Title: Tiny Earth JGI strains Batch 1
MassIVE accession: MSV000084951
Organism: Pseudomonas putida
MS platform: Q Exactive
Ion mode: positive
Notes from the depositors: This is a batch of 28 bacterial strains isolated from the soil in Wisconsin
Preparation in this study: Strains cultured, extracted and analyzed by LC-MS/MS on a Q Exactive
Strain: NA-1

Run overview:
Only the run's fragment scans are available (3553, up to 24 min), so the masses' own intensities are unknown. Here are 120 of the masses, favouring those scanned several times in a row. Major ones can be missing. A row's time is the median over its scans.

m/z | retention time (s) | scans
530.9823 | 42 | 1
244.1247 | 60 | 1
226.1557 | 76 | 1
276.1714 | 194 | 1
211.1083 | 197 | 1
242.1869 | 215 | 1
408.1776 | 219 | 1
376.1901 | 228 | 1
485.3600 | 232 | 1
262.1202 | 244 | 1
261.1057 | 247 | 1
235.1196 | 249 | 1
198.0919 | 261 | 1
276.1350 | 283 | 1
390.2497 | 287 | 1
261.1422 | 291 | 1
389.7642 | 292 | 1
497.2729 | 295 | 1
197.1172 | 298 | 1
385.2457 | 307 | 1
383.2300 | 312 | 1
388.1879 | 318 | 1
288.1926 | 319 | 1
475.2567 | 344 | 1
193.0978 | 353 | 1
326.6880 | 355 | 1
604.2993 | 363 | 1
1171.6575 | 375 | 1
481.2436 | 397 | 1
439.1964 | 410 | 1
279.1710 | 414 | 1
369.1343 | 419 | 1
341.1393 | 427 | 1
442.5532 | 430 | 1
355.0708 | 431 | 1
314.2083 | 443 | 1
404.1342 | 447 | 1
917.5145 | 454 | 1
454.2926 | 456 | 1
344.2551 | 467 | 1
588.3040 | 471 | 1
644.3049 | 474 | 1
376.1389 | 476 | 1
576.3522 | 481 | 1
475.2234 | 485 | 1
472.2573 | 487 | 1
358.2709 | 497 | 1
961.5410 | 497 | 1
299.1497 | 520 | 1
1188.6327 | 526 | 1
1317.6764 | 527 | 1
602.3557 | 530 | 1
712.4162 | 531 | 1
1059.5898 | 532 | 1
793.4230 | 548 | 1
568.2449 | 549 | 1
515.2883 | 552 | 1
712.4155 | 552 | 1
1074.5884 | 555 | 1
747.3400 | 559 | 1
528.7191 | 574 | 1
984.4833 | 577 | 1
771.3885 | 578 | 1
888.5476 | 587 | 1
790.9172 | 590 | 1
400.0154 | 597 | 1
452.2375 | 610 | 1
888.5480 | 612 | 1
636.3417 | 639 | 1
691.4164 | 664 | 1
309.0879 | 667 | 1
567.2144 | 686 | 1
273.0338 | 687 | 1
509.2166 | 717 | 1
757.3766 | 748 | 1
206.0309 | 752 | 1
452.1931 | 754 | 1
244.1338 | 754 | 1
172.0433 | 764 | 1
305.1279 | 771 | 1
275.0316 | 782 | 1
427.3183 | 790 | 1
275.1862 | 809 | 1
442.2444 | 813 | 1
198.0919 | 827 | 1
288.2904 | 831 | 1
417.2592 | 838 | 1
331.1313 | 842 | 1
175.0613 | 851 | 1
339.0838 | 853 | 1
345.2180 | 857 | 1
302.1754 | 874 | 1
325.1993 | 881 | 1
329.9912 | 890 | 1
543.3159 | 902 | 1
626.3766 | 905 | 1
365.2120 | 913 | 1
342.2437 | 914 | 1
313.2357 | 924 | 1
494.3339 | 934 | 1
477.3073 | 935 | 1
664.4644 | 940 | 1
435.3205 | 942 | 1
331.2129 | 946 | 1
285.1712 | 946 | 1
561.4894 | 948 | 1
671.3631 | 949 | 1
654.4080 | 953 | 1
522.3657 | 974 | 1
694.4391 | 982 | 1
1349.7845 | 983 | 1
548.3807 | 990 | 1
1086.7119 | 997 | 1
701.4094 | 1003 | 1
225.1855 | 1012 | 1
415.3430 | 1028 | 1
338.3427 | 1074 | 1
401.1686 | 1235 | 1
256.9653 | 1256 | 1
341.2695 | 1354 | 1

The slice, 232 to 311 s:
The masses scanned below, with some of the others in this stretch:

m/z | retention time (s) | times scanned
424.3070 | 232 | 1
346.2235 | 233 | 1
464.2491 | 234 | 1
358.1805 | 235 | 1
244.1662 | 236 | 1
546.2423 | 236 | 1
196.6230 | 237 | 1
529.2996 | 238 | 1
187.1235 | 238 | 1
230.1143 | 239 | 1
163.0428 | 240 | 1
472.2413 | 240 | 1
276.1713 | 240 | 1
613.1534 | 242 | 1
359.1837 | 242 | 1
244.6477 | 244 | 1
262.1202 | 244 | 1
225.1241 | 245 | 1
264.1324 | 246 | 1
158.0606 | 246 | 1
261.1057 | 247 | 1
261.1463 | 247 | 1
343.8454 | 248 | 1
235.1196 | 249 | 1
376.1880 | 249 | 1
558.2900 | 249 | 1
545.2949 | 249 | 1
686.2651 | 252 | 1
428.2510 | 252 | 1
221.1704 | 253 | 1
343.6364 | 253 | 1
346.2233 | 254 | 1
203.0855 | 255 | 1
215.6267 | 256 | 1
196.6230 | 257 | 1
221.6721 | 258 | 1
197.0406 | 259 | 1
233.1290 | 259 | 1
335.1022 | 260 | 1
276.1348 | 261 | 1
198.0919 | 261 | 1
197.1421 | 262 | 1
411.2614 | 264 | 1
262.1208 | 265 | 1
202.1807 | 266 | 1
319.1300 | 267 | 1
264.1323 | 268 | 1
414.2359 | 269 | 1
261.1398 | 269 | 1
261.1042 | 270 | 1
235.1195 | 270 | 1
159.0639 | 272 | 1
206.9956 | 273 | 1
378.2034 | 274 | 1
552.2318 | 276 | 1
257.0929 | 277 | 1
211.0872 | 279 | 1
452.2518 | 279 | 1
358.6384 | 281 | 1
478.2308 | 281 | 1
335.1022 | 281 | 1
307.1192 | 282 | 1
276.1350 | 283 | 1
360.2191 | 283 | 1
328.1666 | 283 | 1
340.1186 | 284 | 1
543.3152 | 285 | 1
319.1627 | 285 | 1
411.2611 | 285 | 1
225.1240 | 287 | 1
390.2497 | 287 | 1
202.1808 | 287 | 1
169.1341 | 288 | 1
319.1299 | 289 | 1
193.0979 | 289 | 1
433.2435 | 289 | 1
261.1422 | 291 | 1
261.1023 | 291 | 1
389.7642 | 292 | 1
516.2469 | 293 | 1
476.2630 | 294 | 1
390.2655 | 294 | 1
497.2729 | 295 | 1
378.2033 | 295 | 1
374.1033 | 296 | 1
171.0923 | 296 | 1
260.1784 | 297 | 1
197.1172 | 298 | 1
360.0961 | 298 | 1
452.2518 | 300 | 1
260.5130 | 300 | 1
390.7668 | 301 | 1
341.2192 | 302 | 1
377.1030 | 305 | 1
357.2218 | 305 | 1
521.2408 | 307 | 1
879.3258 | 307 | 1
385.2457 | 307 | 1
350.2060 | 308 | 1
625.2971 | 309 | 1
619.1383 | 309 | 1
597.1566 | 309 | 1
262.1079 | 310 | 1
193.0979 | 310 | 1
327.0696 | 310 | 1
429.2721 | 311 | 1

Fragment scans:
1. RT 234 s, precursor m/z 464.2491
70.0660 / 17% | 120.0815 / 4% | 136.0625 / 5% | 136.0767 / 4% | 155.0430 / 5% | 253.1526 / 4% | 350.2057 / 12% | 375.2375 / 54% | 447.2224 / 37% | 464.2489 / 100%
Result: C20H35N5NaO6+; most likely C20H35N5O6 as [M+Na]+. No structure assigned. Estimated probability 0.93.
Candidates for C20H35N5O6 [M+Na]+, with the chance of each: CC(C)CC(N)C(=O)NC(C(=O)N1CCCC1C(=O)NC(CC(N)=O)C(=O)O)C(C)C (in silico) 0.13; CCC(C)C(N)C(=O)NC(C(=O)N1CCCC1C(=O)NC(CC(N)=O)C(=O)O)C(C)C (in silico) 0.03; other 0.84

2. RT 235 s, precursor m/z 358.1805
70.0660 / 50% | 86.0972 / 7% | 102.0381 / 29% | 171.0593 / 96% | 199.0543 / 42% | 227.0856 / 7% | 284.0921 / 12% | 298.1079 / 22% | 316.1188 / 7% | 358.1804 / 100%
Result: C16H28N3O4S+; most likely C16H27N3O4S as [M+H]+. No structure assigned. Estimated probability 0.73.

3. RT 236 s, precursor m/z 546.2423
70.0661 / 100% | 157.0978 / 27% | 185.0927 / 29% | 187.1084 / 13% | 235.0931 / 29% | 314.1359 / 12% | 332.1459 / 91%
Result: C22H36N5O11+; most likely C22H35N5O11 as [M+H]+. No structure assigned. Estimated probability 0.97. Class: Polypeptides.
Candidates for C22H35N5O11 [M+H]+, with the chance of each: CC(C)C(NC(=O)C(N)CC(=O)O)C(=O)N1CCCC1C(=O)NC(CO)C(=O)NC(CCC(=O)O)C(=O)O (in silico) 0.08; CC(C)C(N)C(=O)NC(CC(=O)O)C(=O)N1CCCC1C(=O)NC(CO)C(=O)NC(CCC(=O)O)C(=O)O (in silico) 0.04; other 0.88

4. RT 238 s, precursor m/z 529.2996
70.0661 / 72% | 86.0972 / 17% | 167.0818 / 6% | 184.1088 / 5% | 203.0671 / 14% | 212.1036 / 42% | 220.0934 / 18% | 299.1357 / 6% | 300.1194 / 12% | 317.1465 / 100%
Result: [M+H]+ of C23H40N6O8; a weak lead is CCC(C)C(N)C(=O)NC(C(=O)N1CCCC1C(=O)NC(CC(N)=O)C(=O)NC(CO)C(=O)O)C(C)C or something close to it. Estimated probability 0.51.

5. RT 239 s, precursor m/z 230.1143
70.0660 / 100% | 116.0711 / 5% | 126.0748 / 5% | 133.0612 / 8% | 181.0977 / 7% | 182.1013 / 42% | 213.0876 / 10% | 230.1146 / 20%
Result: Neutral losses: NH3 to 213.0876. [M+H]+ of C9H15N3O4; a weak lead is prolylasparagine, NC(=O)CC(NC(=O)C1CCCN1)C(=O)O or something close to it. Estimated probability 0.65.

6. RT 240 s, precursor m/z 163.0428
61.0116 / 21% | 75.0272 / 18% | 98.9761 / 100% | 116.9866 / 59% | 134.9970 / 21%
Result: Ion formula probably C6H11O3S+. Some main peaks are unassigned, so the spectrum may be mixed.

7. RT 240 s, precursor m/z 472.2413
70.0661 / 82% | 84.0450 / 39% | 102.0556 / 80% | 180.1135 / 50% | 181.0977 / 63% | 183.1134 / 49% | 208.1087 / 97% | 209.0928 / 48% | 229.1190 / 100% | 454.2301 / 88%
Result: C20H34N5O8+; most likely C20H33N5O8 as [M+H]+. No structure assigned. Estimated probability 0.97.
Candidates for C20H33N5O8 [M+H]+, with the chance of each: CC(C)C(NC(=O)C(CCC(=O)O)NC(=O)C1CCCN1C(=O)C(N)CCC(N)=O)C(=O)O (in silico) 0.12; other 0.88

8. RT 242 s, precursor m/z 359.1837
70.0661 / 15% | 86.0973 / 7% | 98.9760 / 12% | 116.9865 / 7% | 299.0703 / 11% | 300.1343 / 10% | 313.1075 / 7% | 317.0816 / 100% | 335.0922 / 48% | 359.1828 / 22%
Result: Low-mass fragments fit 86.0973 C5H12N+.

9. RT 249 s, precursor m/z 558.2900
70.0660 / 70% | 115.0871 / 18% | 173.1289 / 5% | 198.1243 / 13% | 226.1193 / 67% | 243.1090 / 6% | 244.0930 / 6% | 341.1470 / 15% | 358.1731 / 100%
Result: C23H40N7O9+; most likely C23H39N7O9 as [M+H]+. No structure assigned. Estimated probability 0.99. Class: Polypeptides.
Candidates for C23H39N7O9 [M+H]+, with the chance of each: CC(C)CC(NC(=O)C(N)CO)C(=O)N1CCCC1C(=O)NC(CCC(N)=O)C(=O)NC(CC(N)=O)C(=O)O 0.06; CCC(C)C(NC(=O)C(N)CO)C(=O)N1CCCC1C(=O)NC(CCC(N)=O)C(=O)NC(CC(N)=O)C(=O)O (in silico) 0.06; other 0.88

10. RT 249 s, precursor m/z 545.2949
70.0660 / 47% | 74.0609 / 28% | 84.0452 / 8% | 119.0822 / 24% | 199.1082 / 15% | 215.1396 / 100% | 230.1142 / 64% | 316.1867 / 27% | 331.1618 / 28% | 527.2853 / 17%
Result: C23H41N6O9+; most likely C23H40N6O9 as [M+H]+. No structure assigned. Estimated probability 0.96. Class: Polypeptides.

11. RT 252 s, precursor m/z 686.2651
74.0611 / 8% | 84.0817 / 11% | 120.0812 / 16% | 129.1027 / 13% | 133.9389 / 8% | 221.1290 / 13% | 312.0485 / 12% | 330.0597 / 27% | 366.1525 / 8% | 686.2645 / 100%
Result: Low-mass fragments fit 129.1027 C6H13N2O+, 120.0812 C8H10N+.

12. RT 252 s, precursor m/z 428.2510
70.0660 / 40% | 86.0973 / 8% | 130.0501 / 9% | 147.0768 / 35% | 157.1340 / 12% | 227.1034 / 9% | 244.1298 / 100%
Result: C19H34N5O6+; most likely C19H33N5O6 as [M+H]+. No structure assigned. Estimated probability 0.99.
Candidates for C19H33N5O6 [M+H]+, with the chance of each: CCC(C)C(NC(=O)C(C)N)C(=O)N1CCCC1C(=O)NC(CCC(N)=O)C(=O)O (in silico) 0.10; CC(C)CC(NC(=O)C(C)N)C(=O)N1CCCC1C(=O)NC(CCC(N)=O)C(=O)O (in silico) 0.07; other 0.83

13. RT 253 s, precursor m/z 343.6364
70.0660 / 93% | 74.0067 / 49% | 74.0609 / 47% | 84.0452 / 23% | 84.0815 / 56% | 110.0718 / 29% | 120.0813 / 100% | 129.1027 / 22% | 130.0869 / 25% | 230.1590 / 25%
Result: Low-mass fragments fit 130.0869 C6H12NO2+, 120.0813 C8H10N+, 110.0718 C5H8N3+, 84.0815 C5H10N+, 74.0609 C3H8NO+.

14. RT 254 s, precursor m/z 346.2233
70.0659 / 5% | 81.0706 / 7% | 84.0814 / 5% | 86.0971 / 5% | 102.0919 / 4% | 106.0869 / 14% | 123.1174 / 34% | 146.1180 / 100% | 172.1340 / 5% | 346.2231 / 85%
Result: Ion formula probably C17H32NO6+. Estimated probability 0.84.

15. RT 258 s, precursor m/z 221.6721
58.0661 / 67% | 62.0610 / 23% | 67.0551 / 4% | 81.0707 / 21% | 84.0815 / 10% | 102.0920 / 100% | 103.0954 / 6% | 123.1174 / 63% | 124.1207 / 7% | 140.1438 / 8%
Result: No annotation.

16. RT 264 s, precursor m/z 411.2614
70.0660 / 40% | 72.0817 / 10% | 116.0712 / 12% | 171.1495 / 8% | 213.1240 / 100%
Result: [M+H]+ of C20H34N4O5; probably CC(C)C(N)C(=O)NC(C(=O)N1CCCC1C(=O)N1CCCC1C(=O)O)C(C)C or a near isomer. Estimated probability 0.75.

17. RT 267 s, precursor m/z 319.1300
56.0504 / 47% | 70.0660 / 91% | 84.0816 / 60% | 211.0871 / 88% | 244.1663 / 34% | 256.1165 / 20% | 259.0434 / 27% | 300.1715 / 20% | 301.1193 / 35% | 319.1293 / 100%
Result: Neutral losses: H2O to 301.1193. Ion formula probably C16H19N2O5+. Estimated probability 0.62.
Candidates for C16H18N2O5 [M+H]+, with the chance of each: 1-(1H-benzo[f]benzimidazol-2-yl)pentane-1,2,3,4,5-pentol, OCC(O)C(O)C(O)C(O)c1nc2cc3ccccc3cc2[nH]1 0.10; 1-(9H-pyrido[3,4-b]indol-1-yl)pentane-1,2,3,4,5-pentol, OCC(O)C(O)C(O)C(O)c1nccc2c1[nH]c1ccccc12 (in silico) 0.07; 1-(1H-perimidin-2-yl)pentane-1,2,3,4,5-pentol, OCC(O)C(O)C(O)C(O)C1=Nc2cccc3cccc(c23)N1 0.05; other 0.78

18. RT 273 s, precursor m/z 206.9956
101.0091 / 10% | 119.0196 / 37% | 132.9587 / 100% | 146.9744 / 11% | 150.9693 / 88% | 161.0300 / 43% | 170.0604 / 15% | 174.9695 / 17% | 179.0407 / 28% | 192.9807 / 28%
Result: Neutral losses: CH4O to 174.9695, C2H4O2 to 146.9744.

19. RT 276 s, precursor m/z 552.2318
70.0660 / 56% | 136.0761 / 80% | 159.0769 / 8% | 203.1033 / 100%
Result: [M+H]+ of C24H33N5O10; a weak lead is CC(NC(=O)C(N)CC(=O)O)C(=O)NC(Cc1ccc(O)cc1)C(=O)N1CCCC1C(=O)NC(CO)C(=O)O or something close to it. Estimated probability 0.52.
Candidates for C24H33N5O10 [M+H]+, with the chance of each: CC(NC(=O)C(N)CC(=O)O)C(=O)NC(Cc1ccc(O)cc1)C(=O)N1CCCC1C(=O)NC(CO)C(=O)O 0.24; NCC(=O)NC(CCC(=O)O)C(=O)NC(Cc1ccc(O)cc1)C(=O)N1CCCC1C(=O)NC(CO)C(=O)O (in silico) 0.03; other 0.73

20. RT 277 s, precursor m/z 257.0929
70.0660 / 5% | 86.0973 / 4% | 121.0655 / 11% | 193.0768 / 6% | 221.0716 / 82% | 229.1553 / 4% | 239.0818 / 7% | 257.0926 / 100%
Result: C14H13N2O3+; most likely C14H12N2O3 as [M+H]+. No structure assigned. Estimated probability 0.79.

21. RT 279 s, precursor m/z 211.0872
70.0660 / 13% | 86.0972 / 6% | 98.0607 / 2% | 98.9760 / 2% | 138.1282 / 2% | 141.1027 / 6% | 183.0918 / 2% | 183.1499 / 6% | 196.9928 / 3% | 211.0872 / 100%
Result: Neutral losses: CO to 183.0918. Ion formula probably C13H11N2O+. Another ion of the same compound would help confirm this.

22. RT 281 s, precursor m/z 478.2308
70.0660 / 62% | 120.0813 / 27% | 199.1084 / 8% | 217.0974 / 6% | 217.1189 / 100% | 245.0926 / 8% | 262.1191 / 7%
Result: Composition C22H32N5O7+; not identified further. Estimated probability 1.00. Class: Polypeptides.

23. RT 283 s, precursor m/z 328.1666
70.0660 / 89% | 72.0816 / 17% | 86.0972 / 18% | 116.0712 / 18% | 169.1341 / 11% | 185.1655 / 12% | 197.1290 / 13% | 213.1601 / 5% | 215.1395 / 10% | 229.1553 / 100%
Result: Low-mass fragments fit 169.1341 C9H17N2O+, 116.0712 C5H10NO2+, 86.0972 C5H12N+.

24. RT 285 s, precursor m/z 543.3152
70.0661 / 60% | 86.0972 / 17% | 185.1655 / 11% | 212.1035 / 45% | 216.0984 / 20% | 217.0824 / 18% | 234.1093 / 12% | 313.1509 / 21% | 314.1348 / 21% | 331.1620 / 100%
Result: C24H43N6O8+; most likely C24H42N6O8 as [M+H]+. No structure assigned. Estimated probability 0.99.

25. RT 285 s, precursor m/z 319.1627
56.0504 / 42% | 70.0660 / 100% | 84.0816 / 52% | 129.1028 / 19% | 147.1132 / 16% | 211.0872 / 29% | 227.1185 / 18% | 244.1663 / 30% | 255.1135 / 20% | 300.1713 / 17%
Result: Low-mass fragments fit 147.1132 C6H15N2O2+, 129.1028 C6H13N2O+, 84.0816 C5H10N+.

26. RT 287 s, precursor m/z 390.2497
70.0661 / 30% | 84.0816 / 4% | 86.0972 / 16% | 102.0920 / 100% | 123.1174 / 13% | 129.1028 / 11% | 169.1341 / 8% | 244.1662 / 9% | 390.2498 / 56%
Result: Ion formula probably C19H36NO7+. Estimated probability 0.71.

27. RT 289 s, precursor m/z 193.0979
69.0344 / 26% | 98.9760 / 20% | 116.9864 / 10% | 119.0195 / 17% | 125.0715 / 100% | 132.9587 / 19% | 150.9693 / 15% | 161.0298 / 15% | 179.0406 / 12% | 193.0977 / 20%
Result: Ion formula probably C10H13N2O2+. May be an in-source fragment. Estimated probability 0.60.

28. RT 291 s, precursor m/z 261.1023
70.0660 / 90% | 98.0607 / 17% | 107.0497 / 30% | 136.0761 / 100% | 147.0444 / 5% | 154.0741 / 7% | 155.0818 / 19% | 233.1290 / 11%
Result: Low-mass fragments fit 155.0818 C7H11N2O2+, 136.0761 C8H10NO+, 107.0497 C7H7O+, 98.0607 C5H8NO+.

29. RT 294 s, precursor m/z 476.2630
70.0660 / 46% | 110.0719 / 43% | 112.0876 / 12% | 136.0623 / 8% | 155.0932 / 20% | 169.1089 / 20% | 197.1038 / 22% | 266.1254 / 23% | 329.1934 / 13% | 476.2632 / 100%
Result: Ion formula probably C22H34N7O5+. Estimated probability 0.59.

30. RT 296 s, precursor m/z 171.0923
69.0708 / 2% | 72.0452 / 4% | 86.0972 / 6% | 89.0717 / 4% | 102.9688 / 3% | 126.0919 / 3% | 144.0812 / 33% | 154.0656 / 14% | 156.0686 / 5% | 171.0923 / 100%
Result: Composition C11H11N2+; not identified further. Estimated probability 0.99.

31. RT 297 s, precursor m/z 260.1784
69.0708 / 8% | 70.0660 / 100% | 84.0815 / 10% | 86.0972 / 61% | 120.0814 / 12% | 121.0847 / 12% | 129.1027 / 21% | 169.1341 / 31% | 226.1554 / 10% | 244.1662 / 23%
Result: Low-mass fragments fit 169.1341 C9H17N2O+, 129.1027 C6H13N2O+, 86.0972 C5H12N+, 84.0815 C5H10N+.

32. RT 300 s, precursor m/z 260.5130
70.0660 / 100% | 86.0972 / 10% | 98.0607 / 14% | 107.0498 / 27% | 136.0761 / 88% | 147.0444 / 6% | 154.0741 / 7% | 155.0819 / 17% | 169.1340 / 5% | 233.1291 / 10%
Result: No confident match or formula.

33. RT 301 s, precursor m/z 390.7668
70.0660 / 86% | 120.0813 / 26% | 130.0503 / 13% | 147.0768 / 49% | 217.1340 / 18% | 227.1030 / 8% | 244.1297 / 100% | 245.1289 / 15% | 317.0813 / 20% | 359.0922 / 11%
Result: Low-mass fragments fit 147.0768 C5H11N2O3+, 130.0503 C5H8NO3+, 120.0813 C8H10N+.

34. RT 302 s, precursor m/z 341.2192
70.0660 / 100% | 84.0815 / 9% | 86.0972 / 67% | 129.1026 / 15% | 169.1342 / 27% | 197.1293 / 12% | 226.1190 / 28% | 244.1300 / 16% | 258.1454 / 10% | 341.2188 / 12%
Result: C16H29N4O4+; most likely C16H28N4O4 as [M+H]+. No structure assigned. Estimated probability 0.90.

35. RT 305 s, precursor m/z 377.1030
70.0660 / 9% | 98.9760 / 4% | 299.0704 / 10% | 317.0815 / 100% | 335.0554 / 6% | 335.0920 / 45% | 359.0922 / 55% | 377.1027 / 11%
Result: Composition C22H17O6+; not identified further. Estimated probability 0.91.

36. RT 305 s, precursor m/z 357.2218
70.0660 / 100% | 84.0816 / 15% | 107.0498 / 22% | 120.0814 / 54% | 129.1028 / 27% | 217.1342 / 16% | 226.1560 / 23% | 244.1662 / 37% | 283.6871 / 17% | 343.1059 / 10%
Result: Low-mass fragments fit 129.1028 C6H13N2O+, 120.0814 C8H10N+, 107.0498 C7H7O+, 84.0816 C5H10N+.

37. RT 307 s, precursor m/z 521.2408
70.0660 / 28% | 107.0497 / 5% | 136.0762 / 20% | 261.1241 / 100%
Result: Composition C28H33N4O6+; not identified further. Estimated probability 1.00.

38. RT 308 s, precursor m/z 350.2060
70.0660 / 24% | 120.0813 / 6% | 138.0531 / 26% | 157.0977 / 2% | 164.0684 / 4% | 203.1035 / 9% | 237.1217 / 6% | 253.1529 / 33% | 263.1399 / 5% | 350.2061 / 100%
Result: C16H29N3NaO4+; most likely C16H29N3O4 as [M+Na]+. No structure assigned. Estimated probability 0.94.
Candidates for C16H29N3O4 [M+Na]+, with the chance of each: Ile-Val-Pro, CCC(C)C(N)C(=O)NC(C(=O)N1CCCC1C(=O)O)C(C)C 0.08; Leu-Val-Pro, CC(C)CC(N)C(=O)NC(C(=O)N1CCCC1C(=O)O)C(C)C 0.03; other 0.89

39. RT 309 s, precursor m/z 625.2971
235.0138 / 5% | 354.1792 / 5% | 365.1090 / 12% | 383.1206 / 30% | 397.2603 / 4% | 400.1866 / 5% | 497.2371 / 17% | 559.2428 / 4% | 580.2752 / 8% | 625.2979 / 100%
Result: Neutral losses: CH3NO to 580.2752. C29H42N6NaO8+; most likely C29H42N6O8 as [M+Na]+. No structure assigned. This scan alone may not settle the call. Estimated probability 0.87.

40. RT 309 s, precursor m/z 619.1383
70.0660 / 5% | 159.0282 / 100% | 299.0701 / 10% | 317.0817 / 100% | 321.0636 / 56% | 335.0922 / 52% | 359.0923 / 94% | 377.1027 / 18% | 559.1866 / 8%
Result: Composition C22H28N8NaO8S2+; not identified further. Another ion of the same compound would help confirm this. Estimated probability 0.91.

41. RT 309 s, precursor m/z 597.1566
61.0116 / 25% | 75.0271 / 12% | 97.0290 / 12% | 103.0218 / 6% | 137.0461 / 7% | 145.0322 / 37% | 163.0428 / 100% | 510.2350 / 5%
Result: Composition C22H29N8O8S2+; not identified further. Estimated probability 0.93.

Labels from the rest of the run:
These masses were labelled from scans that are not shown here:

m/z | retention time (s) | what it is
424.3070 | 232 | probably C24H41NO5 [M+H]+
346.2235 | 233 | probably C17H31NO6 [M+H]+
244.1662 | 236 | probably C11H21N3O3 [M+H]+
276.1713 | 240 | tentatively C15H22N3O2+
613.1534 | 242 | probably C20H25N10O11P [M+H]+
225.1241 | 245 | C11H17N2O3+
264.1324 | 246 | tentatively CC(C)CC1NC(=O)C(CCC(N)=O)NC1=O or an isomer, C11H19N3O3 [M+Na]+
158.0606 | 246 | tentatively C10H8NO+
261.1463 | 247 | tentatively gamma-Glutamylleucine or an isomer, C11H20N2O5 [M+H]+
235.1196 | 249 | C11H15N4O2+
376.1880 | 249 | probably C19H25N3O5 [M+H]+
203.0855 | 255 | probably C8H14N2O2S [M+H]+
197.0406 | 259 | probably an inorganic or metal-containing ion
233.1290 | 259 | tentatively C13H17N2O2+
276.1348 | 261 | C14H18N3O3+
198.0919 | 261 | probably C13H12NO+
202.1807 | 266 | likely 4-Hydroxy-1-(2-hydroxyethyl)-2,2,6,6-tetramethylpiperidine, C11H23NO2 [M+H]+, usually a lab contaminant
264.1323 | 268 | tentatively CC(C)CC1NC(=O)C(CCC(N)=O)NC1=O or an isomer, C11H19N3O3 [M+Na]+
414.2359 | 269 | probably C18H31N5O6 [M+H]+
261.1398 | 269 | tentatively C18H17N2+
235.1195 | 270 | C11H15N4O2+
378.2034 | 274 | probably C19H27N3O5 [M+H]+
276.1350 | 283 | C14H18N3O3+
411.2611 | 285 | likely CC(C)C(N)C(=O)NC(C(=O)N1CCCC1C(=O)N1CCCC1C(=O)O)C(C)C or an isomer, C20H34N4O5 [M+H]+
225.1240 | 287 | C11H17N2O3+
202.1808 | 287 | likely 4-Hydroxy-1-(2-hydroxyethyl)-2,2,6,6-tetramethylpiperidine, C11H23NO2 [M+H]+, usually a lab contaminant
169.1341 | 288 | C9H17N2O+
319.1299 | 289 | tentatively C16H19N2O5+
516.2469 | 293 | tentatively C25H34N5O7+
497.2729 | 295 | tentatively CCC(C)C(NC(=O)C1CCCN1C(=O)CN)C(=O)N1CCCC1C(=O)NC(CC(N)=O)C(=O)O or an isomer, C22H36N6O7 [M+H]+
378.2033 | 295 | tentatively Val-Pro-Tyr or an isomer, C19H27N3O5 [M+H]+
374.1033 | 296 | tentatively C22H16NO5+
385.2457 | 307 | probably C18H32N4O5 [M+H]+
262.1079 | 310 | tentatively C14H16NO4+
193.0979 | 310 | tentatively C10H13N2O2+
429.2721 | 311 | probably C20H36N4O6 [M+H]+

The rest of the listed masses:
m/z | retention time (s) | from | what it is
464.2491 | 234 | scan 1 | probably C20H35N5O6 [M+Na]+
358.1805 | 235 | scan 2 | probably C16H27N3O4S [M+H]+
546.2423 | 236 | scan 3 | probably C22H35N5O11 [M+H]+
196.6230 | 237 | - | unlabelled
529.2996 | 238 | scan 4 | tentatively CCC(C)C(N)C(=O)NC(C(=O)N1CCCC1C(=O)NC(CC(N)=O)C(=O)NC(CO)C(=O)O)C(C)C or an isomer, C23H40N6O8 [M+H]+
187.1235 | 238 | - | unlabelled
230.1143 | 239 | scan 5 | tentatively prolylasparagine or an isomer, C9H15N3O4 [M+H]+
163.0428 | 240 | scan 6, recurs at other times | tentatively C6H11O3S+ (the spectrum may be mixed) (perhaps background, or a peak's tail)
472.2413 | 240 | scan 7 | probably C20H33N5O8 [M+H]+
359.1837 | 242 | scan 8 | unlabelled
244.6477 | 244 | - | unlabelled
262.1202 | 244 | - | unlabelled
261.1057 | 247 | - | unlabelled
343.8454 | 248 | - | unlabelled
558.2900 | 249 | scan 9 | probably C23H39N7O9 [M+H]+
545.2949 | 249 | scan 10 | probably C23H40N6O9 [M+H]+
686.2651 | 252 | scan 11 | unlabelled
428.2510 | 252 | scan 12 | probably C19H33N5O6 [M+H]+
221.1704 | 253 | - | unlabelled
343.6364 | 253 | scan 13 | unlabelled
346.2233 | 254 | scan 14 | tentatively C17H32NO6+
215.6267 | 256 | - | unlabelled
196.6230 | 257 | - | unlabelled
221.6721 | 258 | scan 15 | unlabelled
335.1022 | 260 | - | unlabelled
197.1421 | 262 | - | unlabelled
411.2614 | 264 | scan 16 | likely CC(C)C(N)C(=O)NC(C(=O)N1CCCC1C(=O)N1CCCC1C(=O)O)C(C)C or an isomer, C20H34N4O5 [M+H]+
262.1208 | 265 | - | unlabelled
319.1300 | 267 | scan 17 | tentatively C16H19N2O5+
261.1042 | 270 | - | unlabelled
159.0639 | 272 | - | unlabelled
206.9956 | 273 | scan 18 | unlabelled
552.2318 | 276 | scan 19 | tentatively CC(NC(=O)C(N)CC(=O)O)C(=O)NC(Cc1ccc(O)cc1)C(=O)N1CCCC1C(=O)NC(CO)C(=O)O or an isomer, C24H33N5O10 [M+H]+
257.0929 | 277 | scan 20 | probably C14H12N2O3 [M+H]+
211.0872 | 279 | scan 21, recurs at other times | tentatively C13H11N2O+ (perhaps background, or a peak's tail)
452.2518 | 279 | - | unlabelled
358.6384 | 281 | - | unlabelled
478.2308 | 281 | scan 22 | C22H32N5O7+
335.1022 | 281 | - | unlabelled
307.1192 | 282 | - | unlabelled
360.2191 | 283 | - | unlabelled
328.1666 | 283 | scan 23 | unlabelled
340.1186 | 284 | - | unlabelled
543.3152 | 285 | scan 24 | probably C24H42N6O8 [M+H]+
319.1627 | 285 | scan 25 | unlabelled
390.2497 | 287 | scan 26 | tentatively C19H36NO7+
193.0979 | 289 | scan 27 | tentatively C10H13N2O2+
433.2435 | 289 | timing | probably [M+Na]+ of the molecule that gives 411.2611 (C20H34N4O5)
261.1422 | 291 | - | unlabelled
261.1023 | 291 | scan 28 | unlabelled
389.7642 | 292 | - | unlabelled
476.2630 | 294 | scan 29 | tentatively C22H34N7O5+
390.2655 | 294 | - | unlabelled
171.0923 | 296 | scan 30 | C11H11N2+
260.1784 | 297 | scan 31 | unlabelled
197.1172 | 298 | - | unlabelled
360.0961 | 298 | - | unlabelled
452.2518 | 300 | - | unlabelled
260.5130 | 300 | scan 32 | unlabelled
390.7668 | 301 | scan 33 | unlabelled
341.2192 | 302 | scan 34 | probably C16H28N4O4 [M+H]+
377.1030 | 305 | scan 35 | C22H17O6+
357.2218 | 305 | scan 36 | unlabelled
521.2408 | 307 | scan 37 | C28H33N4O6+
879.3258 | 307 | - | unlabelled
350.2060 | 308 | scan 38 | probably C16H29N3O4 [M+Na]+
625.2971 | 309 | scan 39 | probably C29H42N6O8 [M+Na]+
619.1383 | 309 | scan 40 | probably C22H28N8NaO8S2+
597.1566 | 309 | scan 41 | C22H29N8O8S2+
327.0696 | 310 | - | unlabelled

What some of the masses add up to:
- At 285 s, 2 masses probably come from one molecule, likely CC(C)C(N)C(=O)NC(C(=O)N1CCCC1C(=O)N1CCCC1C(=O)O)C(C)C or an isomer (C20H34N4O5): 411.2611 [M+H]+ and 433.2435 [M+Na]+.